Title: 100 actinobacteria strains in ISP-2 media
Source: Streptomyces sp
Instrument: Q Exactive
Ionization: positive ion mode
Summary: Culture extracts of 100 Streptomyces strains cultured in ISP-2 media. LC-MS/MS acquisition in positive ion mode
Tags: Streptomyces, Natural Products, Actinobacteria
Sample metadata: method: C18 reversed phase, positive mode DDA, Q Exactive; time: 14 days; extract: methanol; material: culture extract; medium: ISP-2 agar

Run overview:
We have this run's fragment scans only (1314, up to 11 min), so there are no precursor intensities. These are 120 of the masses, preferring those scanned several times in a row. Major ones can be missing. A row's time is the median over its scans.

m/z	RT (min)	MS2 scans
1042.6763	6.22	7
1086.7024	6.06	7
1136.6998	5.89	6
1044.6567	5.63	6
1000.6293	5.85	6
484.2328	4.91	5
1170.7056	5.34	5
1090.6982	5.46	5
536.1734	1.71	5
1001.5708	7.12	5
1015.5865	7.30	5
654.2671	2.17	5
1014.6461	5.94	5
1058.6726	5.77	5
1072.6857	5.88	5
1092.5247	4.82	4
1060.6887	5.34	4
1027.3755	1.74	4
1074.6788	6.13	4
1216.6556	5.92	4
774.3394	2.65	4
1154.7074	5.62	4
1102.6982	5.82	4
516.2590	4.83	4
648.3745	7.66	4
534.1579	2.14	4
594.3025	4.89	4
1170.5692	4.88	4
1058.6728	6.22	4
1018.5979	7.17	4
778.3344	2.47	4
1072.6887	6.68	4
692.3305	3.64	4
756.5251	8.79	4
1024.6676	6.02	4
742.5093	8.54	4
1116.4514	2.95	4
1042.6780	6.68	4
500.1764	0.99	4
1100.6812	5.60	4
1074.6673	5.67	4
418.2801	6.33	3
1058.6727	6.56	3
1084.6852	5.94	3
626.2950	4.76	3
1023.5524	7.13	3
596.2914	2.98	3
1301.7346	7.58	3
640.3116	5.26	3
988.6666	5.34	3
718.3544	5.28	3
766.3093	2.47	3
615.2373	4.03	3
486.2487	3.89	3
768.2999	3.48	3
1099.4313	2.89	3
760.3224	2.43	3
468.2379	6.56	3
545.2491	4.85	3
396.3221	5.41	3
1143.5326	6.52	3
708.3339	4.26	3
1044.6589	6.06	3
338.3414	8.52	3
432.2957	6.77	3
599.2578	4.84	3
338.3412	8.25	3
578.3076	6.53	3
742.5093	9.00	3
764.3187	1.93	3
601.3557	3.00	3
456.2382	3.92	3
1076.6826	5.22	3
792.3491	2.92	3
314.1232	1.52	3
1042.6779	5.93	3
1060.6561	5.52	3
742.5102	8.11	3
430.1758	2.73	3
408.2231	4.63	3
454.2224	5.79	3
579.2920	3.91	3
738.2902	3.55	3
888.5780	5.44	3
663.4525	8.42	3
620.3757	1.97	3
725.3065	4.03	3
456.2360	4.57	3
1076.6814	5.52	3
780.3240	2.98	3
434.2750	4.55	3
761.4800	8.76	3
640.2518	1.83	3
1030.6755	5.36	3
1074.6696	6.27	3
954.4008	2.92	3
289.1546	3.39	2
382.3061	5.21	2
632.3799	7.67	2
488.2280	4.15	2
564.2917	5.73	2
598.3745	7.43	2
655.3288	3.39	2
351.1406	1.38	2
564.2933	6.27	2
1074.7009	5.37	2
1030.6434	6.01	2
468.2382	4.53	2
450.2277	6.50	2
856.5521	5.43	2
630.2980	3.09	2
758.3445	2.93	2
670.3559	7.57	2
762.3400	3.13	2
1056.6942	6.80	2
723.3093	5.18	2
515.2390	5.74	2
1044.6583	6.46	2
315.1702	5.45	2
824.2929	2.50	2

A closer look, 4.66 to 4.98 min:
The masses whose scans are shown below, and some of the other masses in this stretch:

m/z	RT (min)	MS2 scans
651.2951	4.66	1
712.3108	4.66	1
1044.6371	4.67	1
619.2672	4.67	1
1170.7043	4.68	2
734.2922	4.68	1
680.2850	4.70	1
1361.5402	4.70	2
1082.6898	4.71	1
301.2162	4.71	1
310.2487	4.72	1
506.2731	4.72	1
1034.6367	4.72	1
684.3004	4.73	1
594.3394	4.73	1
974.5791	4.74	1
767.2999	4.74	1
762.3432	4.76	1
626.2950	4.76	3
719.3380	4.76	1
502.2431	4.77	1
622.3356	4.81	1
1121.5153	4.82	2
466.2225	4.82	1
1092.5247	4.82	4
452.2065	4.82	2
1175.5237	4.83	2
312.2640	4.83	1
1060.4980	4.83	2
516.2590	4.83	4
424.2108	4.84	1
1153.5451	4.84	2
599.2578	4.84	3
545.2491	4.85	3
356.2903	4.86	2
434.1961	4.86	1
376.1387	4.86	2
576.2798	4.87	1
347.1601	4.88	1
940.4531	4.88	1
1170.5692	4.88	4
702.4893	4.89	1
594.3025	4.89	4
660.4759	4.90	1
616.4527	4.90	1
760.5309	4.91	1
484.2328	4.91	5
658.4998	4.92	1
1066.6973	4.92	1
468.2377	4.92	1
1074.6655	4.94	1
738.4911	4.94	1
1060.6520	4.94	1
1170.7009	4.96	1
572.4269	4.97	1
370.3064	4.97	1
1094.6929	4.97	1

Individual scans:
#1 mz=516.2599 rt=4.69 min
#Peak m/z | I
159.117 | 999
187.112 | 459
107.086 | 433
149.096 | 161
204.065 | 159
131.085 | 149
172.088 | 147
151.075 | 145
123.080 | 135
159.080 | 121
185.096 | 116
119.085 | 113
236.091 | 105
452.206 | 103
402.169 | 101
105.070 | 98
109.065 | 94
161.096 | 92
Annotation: Ion formula C28H38NO8+; adduct and structure open.
Peaks: 105.070 C8H9+; 107.086 C8H11+; 109.065 C7H9O+; 119.085 C9H11+; 123.080 C8H11O+; 131.085 C10H11+; 149.096 C10H13O+; 151.075 C9H11O2+; 159.080 C11H11O+; 159.117 C12H15+; 161.096 C11H13O+; 172.088 C12H12O+•; 185.096 C13H13O+; 187.112 C13H15O+; 204.065 C11H10NO3+; 236.091 C12H14NO4+; 402.169 C25H24NO4+; 452.206 C26H30NO6+

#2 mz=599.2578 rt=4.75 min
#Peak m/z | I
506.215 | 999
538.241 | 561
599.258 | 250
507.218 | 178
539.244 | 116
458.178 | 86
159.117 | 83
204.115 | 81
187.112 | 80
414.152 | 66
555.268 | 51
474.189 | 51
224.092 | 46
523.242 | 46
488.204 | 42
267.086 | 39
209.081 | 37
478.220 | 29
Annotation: Likely formula C29H40N2O10 ([M+Na]+, ion C29H40N2NaO10+).
Structure candidates for C29H40N2O10 [M+Na]+, most likely first: Geldanamycin B, COC1=C2CC(C)CC(OC)C(O)C(C)C=C(C)C(OC(N)=O)C(OC)C=CC=C(C)C(=O)NC(=C2O)C(=O)C1=O (0.08); COC1=C2CC(C)CC(OC)C(O)C(C)(O)C=C(C)C(OC(N)=O)C(OC)C=CC=C(C)C(=O)NC(=CC1=O)C2=O (0.07); other (0.85)
Peaks: 159.117 C12H15+; 187.112 C13H15O+; 224.092 C11H14NO4+; 414.152 C20H25NNaO7+ (C9H15NO3 lost); 538.241 C28H37NNaO8+ (CH3NO2 lost); 555.268 C28H40N2NaO8+ (CO2 lost); 599.258 precursor

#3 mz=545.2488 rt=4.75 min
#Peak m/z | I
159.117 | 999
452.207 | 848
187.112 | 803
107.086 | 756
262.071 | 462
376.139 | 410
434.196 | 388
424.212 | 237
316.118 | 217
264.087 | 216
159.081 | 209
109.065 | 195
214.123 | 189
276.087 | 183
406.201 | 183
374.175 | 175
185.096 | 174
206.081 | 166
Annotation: [M+H]+ of C28H36N2O9; a weak lead is COC1C=CC=C(C)C(=O)NC2=CC(=O)C(=O)C(=C2O)C2OC(C(C)C=C(C)C1OC(N)=O)C(OC)CC2C or something close to it.
Peaks: 107.086 C8H11+; 109.065 C7H9O+; 159.081 C11H11O+; 159.117 C12H15+; 185.096 C13H13O+; 187.112 C13H15O+; 206.081 C11H12NO3+; 214.123 C14H16NO+; 262.071 C13H12NO5+; 264.087 C13H14NO5+; 276.087 C14H14NO5+; 316.118 C17H18NO5+; 376.139 C19H22NO7+ (C9H15NO2 lost); 406.201 C25H28NO4+ (C3H9NO5 lost); 424.212 C25H30NO5+ (C3H7NO4 lost); 434.196 C26H28NO5+; 452.207 C26H30NO6+ (C2H7NO3 lost)

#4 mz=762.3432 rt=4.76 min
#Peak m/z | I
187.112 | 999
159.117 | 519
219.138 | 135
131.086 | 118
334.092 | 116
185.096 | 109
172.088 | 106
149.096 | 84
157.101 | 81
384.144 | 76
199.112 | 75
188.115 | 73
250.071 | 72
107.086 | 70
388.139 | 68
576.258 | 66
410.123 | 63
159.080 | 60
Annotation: By mass alone: 159.117 C12H15+, 157.101 C12H13+, 131.086 C10H11+, 107.086 C8H11+. No formula scored well. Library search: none.

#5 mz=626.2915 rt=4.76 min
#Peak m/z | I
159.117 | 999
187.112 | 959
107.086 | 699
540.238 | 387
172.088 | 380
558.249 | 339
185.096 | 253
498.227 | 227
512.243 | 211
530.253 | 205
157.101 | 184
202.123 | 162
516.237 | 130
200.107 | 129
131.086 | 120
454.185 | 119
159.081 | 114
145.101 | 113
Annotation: By mass alone: 159.117 C12H15+, 157.101 C12H13+, 145.101 C11H13+, 131.086 C10H11+, 107.086 C8H11+. Tentative formulas, best first: C27H49NO13P+ 0.08. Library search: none.

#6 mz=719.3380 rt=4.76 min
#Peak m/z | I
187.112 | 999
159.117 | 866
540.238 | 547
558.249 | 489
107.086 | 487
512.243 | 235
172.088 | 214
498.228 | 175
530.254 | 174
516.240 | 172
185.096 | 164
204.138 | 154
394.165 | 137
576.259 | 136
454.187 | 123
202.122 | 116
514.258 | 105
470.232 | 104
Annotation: By mass alone: 159.117 C12H15+, 107.086 C8H11+. No formula scored well. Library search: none.

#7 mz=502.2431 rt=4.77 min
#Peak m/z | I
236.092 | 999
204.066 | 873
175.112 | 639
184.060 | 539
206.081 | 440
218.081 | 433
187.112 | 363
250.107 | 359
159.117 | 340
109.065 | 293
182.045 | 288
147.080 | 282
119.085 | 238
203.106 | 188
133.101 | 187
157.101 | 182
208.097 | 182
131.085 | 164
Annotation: Likely formula C27H35NO8 ([M+H]+, ion C27H36NO8+).
Peaks: 109.065 C7H9O+; 119.085 C9H11+; 131.085 C10H11+; 133.101 C10H13+; 147.080 C10H11O+; 157.101 C12H13+; 159.117 C12H15+; 175.112 C12H15O+; 182.045 C8H8NO4+; 184.060 C8H10NO4+; 187.112 C13H15O+; 203.106 C13H15O2+; 204.066 C11H10NO3+; 206.081 C11H12NO3+; 208.097 C11H14NO3+; 218.081 C12H12NO3+; 236.092 C12H14NO4+; 250.107 C13H16NO4+

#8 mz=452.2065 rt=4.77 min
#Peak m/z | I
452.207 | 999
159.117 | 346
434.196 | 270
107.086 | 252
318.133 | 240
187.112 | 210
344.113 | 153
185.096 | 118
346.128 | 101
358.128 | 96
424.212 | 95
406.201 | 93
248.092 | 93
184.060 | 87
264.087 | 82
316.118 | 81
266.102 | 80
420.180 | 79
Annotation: Ion formula C26H30NO6+; adduct and structure open.
Peaks: 107.086 C8H11+; 159.117 C12H15+; 184.060 C8H10NO4+; 185.096 C13H13O+; 187.112 C13H15O+; 248.092 C13H14NO4+; 264.087 C13H14NO5+ (C13H16O lost); 266.102 C13H16NO5+ (C13H14O lost); 316.118 C17H18NO5+ (C9H12O lost); 318.133 C17H20NO5+ (C9H10O lost); 344.113 C18H18NO6+ (C8H12 lost); 346.128 C18H20NO6+ (C8H10 lost); 358.128 C19H20NO6+ (C7H10 lost); 406.201 C25H28NO4+ (CH2O2 lost); 420.180 C25H26NO5+ (CH4O lost); 424.212 C25H30NO5+ (CO lost); 434.196 C26H28NO5+ (H2O lost); 452.207 precursor

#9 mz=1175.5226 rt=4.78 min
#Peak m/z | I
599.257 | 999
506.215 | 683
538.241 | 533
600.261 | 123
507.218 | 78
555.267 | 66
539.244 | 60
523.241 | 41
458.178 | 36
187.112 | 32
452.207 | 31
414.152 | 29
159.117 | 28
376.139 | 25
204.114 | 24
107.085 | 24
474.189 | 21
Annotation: Comes out with scan 2, and the two masses fit one molecule, C29H40N2O10, as [M+Na]+ there and [2M+Na]+ here. The ion is then C58H80N4NaO20+.

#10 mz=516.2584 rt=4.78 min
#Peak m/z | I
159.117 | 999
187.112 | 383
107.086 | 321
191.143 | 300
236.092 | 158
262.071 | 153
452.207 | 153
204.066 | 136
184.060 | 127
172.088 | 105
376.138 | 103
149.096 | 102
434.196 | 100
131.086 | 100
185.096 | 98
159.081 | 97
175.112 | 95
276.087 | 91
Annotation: Ion formula C28H38NO8+; adduct and structure open.
Peaks: 107.086 C8H11+; 131.086 C10H11+; 149.096 C10H13O+; 159.081 C11H11O+; 159.117 C12H15+; 172.088 C12H12O+•; 175.112 C12H15O+; 184.060 C8H10NO4+; 185.096 C13H13O+; 187.112 C13H15O+; 191.143 C13H19O+; 204.066 C11H10NO3+; 236.092 C12H14NO4+; 262.071 C13H12NO5+; 276.087 C14H14NO5+; 376.138 C19H22NO7+ (C9H16O lost); 434.196 C26H28NO5+; 452.207 C26H30NO6+

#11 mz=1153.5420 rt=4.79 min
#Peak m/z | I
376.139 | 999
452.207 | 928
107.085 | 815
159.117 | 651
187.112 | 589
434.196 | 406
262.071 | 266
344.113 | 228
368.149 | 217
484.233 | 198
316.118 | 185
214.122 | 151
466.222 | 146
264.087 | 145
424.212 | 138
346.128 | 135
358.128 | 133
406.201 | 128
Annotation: Likely formula C29H40N2O10 ([2M+H]+, ion C58H81N4O20+). This ion alone may not settle the call.
Peaks: 107.085 C8H11+; 159.117 C12H15+; 187.112 C13H15O+; 214.122 C14H16NO+; 262.071 C13H12NO5+; 264.087 C13H14NO5+; 316.118 C17H18NO5+; 344.113 C18H18NO6+; 346.128 C18H20NO6+; 358.128 C19H20NO6+; 368.149 C21H22NO5+; 376.139 C19H22NO7+; 424.212 C25H30NO5+; 484.233 C27H34NO7+

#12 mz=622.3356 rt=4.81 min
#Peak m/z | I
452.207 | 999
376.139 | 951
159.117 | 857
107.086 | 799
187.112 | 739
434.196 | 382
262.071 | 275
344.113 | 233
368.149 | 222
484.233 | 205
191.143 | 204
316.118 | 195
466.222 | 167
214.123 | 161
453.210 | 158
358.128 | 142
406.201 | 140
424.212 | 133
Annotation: Best ion formula, uncertain: C31H48N3O10+.
Structure candidates, most likely first: COC1C=CC=C(C)C(=O)Nc2cc(O)c(NCC(O)CO)c(c2O)CC(C)CC(OC)C(O)C(C)C=C(C)C1OC(N)=O as [M+H]+ (0.25); COC1=C2C(=O)C(=CC1=O)NC(=O)C(C)=CC=CC(OC)C(OC(N)=O)C(C)=CC(C)C(OC)C(OC)CC(C)C2OC as [M+NH4]+ (0.04); other (0.71)
Peaks: 107.086 C8H11+; 159.117 C12H15+; 187.112 C13H15O+; 191.143 C13H19O+; 214.123 C14H16NO+; 262.071 C13H12NO5+; 316.118 C17H18NO5+; 344.113 C18H18NO6+; 358.128 C19H20NO6+; 376.139 C19H22NO7+; 466.222 C24H34O9+•; 484.233 C24H36O10+•

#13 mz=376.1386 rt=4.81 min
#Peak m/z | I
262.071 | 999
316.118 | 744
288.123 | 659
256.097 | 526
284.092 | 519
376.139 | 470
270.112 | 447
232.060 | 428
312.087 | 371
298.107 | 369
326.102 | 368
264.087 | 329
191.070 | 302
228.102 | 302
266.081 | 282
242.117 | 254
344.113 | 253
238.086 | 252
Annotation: Likely formula C19H21NO7 ([M+H]+, ion C19H22NO7+).
Peaks: 191.070 C11H11O3+ (C8H11NO4 lost); 228.102 C14H14NO2+ (C5H8O5 lost); 232.060 C12H10NO4+ (C7H12O3 lost); 238.086 C15H12NO2+ (C4H10O5 lost); 242.117 C15H16NO2+ (C4H6O5 lost); 256.097 C15H14NO3+ (C4H8O4 lost); 262.071 C13H12NO5+ (C6H10O2 lost); 264.087 C13H14NO5+ (C6H8O2 lost); 266.081 C16H12NO3+; 270.112 C16H16NO3+ (C3H6O4 lost); 284.092 C16H14NO4+ (C3H8O3 lost); 288.123 C16H18NO4+ (C3H4O3 lost); 298.107 C17H16NO4+ (C2H6O3 lost); 312.087 C17H14NO5+; 316.118 C17H18NO5+ (C2H4O2 lost); 326.102 C18H16NO5+; 344.113 C18H18NO6+ (CH4O lost); 376.139 precursor

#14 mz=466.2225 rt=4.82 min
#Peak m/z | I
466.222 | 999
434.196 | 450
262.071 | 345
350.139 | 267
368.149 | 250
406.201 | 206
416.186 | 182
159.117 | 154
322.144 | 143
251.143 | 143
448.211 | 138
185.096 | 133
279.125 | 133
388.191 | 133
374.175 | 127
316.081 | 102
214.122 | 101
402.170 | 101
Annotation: Ion formula C27H32NO6+; adduct and structure open.
Peaks: 159.117 C12H15+; 185.096 C13H13O+; 214.122 C14H16NO+; 251.143 C18H19O+; 262.071 C13H12NO5+; 279.125 C18H17NO2+•; 316.081 C16H14NO6+ (C11H18 lost); 322.144 C20H20NO3+ (C7H12O3 lost); 350.139 C21H20NO4+ (C6H12O2 lost); 368.149 C21H22NO5+ (C6H10O lost); 374.175 C24H24NO3+ (C3H8O3 lost); 388.191 C25H26NO3+ (C2H6O3 lost); 402.170 C25H24NO4+; 406.201 C25H28NO4+ (C2H4O2 lost); 416.186 C26H26NO4+; 434.196 C26H28NO5+ (CH4O lost); 448.211 C27H30NO5+ (H2O lost); 466.222 precursor

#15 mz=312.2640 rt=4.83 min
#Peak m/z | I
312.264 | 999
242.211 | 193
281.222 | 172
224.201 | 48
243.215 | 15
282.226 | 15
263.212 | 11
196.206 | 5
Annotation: Best ion formula, uncertain: C17H34N3O2+.
Peaks: 224.201 C14H26NO+ (C3H8N2O lost); 242.211 C14H28NO2+ (C3H6N2 lost); 263.212 C16H27N2O+; 281.222 C16H29N2O2+ (CH5N lost); 312.264 precursor

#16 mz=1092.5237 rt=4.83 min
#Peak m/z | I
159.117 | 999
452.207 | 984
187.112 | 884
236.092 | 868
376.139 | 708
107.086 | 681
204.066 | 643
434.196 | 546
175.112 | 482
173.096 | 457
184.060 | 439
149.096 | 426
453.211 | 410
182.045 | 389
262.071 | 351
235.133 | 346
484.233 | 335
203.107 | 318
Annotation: By mass alone: 159.117 C12H15+, 149.096 C10H13O+, 107.086 C8H11+. No formula scored well. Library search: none.

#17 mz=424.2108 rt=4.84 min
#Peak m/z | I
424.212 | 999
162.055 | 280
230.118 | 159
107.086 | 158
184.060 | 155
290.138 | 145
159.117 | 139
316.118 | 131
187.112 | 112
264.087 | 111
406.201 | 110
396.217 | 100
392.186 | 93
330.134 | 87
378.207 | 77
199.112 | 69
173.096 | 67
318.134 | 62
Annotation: Best ion formula, uncertain: C25H30NO5+.
Peaks: 107.086 C8H11+; 159.117 C12H15+; 162.055 C9H8NO2+; 173.096 C12H13O+; 184.060 C8H10NO4+; 187.112 C13H15O+; 199.112 C14H15O+; 230.118 C14H16NO2+ (C11H14O3 lost); 264.087 C13H14NO5+ (C12H16 lost); 290.138 C16H20NO4+ (C9H10O lost); 316.118 C17H18NO5+ (C8H12 lost); 318.134 C17H20NO5+ (C8H10 lost); 330.134 C18H20NO5+ (C7H10 lost); 378.207 C24H28NO3+ (CH2O2 lost); 392.186 C24H26NO4+ (CH4O lost); 396.217 C24H30NO4+ (CO lost); 406.201 C25H28NO4+ (H2O lost); 424.212 precursor

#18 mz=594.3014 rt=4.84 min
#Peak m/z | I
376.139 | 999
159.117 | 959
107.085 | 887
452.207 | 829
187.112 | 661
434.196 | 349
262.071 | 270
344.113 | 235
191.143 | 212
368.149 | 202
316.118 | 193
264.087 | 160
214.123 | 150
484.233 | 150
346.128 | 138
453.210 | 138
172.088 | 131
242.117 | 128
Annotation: Elutes with scan 2, and the two masses fit one molecule, C29H40N2O10, as [M+Na]+ there and [M+NH4]+ here. That would make the ion C29H44N3O10+.
Peaks: 107.085 C8H11+; 159.117 C12H15+; 172.088 C12H12O+•; 187.112 C13H15O+; 191.143 C13H19O+; 214.123 C14H16NO+; 242.117 C15H16NO2+; 262.071 C13H12NO5+; 264.087 C13H14NO5+; 316.118 C17H18NO5+; 344.113 C18H18NO6+; 346.128 C18H20NO6+; 376.139 C19H22NO7+; 434.196 C26H28NO5+; 452.207 C26H30NO6+; 484.233 C27H34NO7+

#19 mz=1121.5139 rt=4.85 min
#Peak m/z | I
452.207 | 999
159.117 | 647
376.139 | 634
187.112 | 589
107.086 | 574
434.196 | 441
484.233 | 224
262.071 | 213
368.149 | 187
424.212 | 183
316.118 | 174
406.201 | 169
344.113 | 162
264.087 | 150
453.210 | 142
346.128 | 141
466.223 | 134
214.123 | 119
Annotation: By mass alone: 159.117 C12H15+, 107.086 C8H11+. No formula scored well. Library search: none.

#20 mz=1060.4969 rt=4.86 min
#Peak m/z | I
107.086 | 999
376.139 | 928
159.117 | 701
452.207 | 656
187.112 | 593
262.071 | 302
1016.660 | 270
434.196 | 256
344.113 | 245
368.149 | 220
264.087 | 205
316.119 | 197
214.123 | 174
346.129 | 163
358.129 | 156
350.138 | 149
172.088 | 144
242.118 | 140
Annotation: By mass alone: 159.117 C12H15+, 107.086 C8H11+. No formula scored well. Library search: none.

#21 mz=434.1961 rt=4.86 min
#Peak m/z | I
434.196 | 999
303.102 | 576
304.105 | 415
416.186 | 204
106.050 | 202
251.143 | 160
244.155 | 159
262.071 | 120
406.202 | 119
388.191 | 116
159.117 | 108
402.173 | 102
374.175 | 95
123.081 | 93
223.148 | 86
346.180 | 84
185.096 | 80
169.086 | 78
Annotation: Best ion formula, uncertain: C26H28NO5+. A better scan would help confirm this.
Peaks: 106.050 C3H8NO3+; 123.081 C8H11O+; 159.117 C12H15+; 169.086 C9H13O3+; 185.096 C13H13O+; 223.148 C17H19+; 251.143 C18H19O+ (C8H9NO4 lost); 262.071 C13H12NO5+ (C13H16 lost); 303.102 C20H15O3+ (C6H13NO2 lost); 346.180 C23H24NO2+ (C3H4O3 lost); 374.175 C24H24NO3+ (C2H4O2 lost); 388.191 C25H26NO3+ (CH2O2 lost); 406.202 C25H28NO4+ (CO lost); 416.186 C26H26NO4+ (H2O lost); 434.196 precursor

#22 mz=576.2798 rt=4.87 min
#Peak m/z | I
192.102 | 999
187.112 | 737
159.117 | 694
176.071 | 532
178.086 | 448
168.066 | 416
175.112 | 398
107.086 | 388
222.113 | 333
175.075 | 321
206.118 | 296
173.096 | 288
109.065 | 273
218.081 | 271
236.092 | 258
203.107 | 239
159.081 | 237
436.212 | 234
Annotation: Best ion formula, uncertain: C30H42NO10+.
Peaks: 107.086 C8H11+; 109.065 C7H9O+; 159.081 C11H11O+; 159.117 C12H15+; 168.066 C8H10NO3+; 173.096 C12H13O+; 175.075 C11H11O2+; 175.112 C12H15O+; 176.071 C10H10NO2+; 178.086 C10H12NO2+; 187.112 C13H15O+; 192.102 C11H14NO2+; 203.107 C13H15O2+; 206.118 C12H16NO2+; 218.081 C12H12NO3+; 222.113 C12H16NO3+; 236.092 C12H14NO4+

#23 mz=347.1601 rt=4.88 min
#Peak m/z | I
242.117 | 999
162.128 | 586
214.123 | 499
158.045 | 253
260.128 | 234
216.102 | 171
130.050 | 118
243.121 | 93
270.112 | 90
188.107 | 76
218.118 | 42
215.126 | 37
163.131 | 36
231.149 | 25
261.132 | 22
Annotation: Likely formula C18H22N2O5 ([M+H]+, ion C18H23N2O5+).
Peaks: 130.050 C5H8NO3+; 158.045 C6H8NO4+ (C12H15NO lost); 162.128 C11H16N+ (C7H7NO5 lost); 188.107 C12H14NO+ (C6H9NO4 lost); 214.123 C14H16NO+ (C4H7NO4 lost); 216.102 C13H14NO2+ (C5H9NO3 lost); 218.118 C13H16NO2+ (C5H7NO3 lost); 242.117 C15H16NO2+ (C3H7NO3 lost); 260.128 C15H18NO3+ (C3H5NO2 lost); 270.112 C16H16NO3+ (C2H7NO2 lost)

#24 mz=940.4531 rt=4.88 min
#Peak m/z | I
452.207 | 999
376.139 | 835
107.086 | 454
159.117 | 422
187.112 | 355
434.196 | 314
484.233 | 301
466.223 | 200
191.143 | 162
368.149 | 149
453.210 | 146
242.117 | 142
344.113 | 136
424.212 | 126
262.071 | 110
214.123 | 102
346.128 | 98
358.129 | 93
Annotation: By mass alone: 159.117 C12H15+, 107.086 C8H11+. No formula scored well. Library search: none.

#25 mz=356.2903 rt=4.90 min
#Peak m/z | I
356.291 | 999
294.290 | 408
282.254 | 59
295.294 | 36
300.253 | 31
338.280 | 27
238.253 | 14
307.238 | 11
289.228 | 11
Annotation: Likely formula C19H37N3O3 ([M+H]+, ion C19H38N3O3+).
Peaks: 282.254 C16H32N3O+ (C3H6O2 lost); 294.290 C18H36N3+ (CH2O3 lost); 300.253 C17H34NO3+ (C2H4N2 lost); 338.280 C19H36N3O2+ (H2O lost); 356.291 precursor

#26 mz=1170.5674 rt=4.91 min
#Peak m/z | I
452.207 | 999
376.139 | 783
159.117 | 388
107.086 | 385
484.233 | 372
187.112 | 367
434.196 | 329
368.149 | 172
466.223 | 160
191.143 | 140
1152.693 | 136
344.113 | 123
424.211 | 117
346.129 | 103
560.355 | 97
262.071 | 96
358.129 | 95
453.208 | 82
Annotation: Elutes with scan 11, and together they fit one molecule, C29H40N2O10, as [2M+H]+ there and [2M+NH4]+ here. So this ion is probably C58H84N5O20+.
Peaks: 107.086 C8H11+; 159.117 C12H15+; 187.112 C13H15O+; 191.143 C13H19O+

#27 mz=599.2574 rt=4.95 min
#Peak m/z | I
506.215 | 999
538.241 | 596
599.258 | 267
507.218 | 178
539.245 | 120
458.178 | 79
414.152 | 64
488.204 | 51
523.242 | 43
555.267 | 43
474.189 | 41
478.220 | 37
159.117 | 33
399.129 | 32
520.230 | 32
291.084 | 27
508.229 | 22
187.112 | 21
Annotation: Likely formula C29H40N2O10 ([M+Na]+, ion C29H40N2NaO10+).
Structure candidates for C29H40N2O10 [M+Na]+, most likely first: Geldanamycin B, COC1=C2CC(C)CC(OC)C(O)C(C)C=C(C)C(OC(N)=O)C(OC)C=CC=C(C)C(=O)NC(=C2O)C(=O)C1=O (0.08); COC1=C2CC(C)CC(OC)C(O)C(C)(O)C=C(C)C(OC(N)=O)C(OC)C=CC=C(C)C(=O)NC(=CC1=O)C2=O (0.07); other (0.85)
Peaks: 414.152 C20H25NNaO7+ (C9H15NO3 lost); 538.241 C28H37NNaO8+ (CH3NO2 lost); 555.267 C28H40N2NaO8+ (CO2 lost); 599.258 precursor

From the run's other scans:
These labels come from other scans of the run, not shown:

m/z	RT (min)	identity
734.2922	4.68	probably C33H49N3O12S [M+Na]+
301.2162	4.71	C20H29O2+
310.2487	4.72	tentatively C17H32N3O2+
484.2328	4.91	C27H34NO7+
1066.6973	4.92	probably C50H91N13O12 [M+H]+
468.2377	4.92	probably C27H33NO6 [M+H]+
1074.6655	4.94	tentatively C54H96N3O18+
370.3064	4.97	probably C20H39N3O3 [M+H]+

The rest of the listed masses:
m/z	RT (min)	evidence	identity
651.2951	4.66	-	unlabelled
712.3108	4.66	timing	probably [M+H]+ of the molecule that gives 734.2922 (C33H49N3O12S)
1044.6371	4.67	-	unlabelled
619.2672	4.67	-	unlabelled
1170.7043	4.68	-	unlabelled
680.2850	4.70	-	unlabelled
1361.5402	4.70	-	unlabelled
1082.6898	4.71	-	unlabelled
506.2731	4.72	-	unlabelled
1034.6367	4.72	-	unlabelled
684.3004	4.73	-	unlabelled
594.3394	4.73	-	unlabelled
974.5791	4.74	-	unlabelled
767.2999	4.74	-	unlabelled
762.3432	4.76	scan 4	unlabelled
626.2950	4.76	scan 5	unlabelled
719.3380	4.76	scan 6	unlabelled
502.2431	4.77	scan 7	probably C27H35NO8 [M+H]+
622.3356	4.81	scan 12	tentatively C31H48N3O10+
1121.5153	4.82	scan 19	unlabelled
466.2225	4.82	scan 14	C27H32NO6+
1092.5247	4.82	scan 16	unlabelled
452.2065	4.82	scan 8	C26H30NO6+
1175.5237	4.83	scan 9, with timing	probably [2M+Na]+ of the molecule that gives 594.3025 (C29H40N2O10)
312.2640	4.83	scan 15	tentatively C17H34N3O2+
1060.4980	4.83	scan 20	unlabelled
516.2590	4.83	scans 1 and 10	C28H38NO8+
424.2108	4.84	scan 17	tentatively C25H30NO5+
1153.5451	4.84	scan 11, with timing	probably [2M+H]+ of the molecule that gives 594.3025 (C29H40N2O10)
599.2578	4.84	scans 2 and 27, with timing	probably [M+Na]+ of the molecule that gives 594.3025 (C29H40N2O10)
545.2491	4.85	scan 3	tentatively COC1C=CC=C(C)C(=O)NC2=CC(=O)C(=O)C(=C2O)C2OC(C(C)C=C(C)C1OC(N)=O)C(OC)CC2C or an isomer, C28H36N2O9 [M+H]+
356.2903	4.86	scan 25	probably C19H37N3O3 [M+H]+
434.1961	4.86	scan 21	tentatively C26H28NO5+
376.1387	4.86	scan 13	probably C19H21NO7 [M+H]+
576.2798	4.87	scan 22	tentatively C30H42NO10+
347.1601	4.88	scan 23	probably C18H22N2O5 [M+H]+
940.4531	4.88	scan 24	unlabelled
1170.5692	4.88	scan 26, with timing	probably [2M+NH4]+ of the molecule that gives 594.3025 (C29H40N2O10)
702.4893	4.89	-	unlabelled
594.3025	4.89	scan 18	probably C29H40N2O10 [M+NH4]+
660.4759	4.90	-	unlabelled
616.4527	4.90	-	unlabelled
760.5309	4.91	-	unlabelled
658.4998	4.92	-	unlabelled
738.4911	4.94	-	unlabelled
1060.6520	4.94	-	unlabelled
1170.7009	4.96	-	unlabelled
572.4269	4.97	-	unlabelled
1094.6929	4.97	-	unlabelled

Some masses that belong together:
- At 4.68 min, 2 masses probably come from one molecule, C33H49N3O12S: 734.2922 [M+Na]+ and 712.3108 [M+H]+.
- At 4.89 min, 5 masses probably come from one molecule, C29H40N2O10: 594.3025 [M+NH4]+, 599.2578 [M+Na]+, 1153.5451 [2M+H]+, 1175.5237 [2M+Na]+ and 1170.5692 [2M+NH4]+.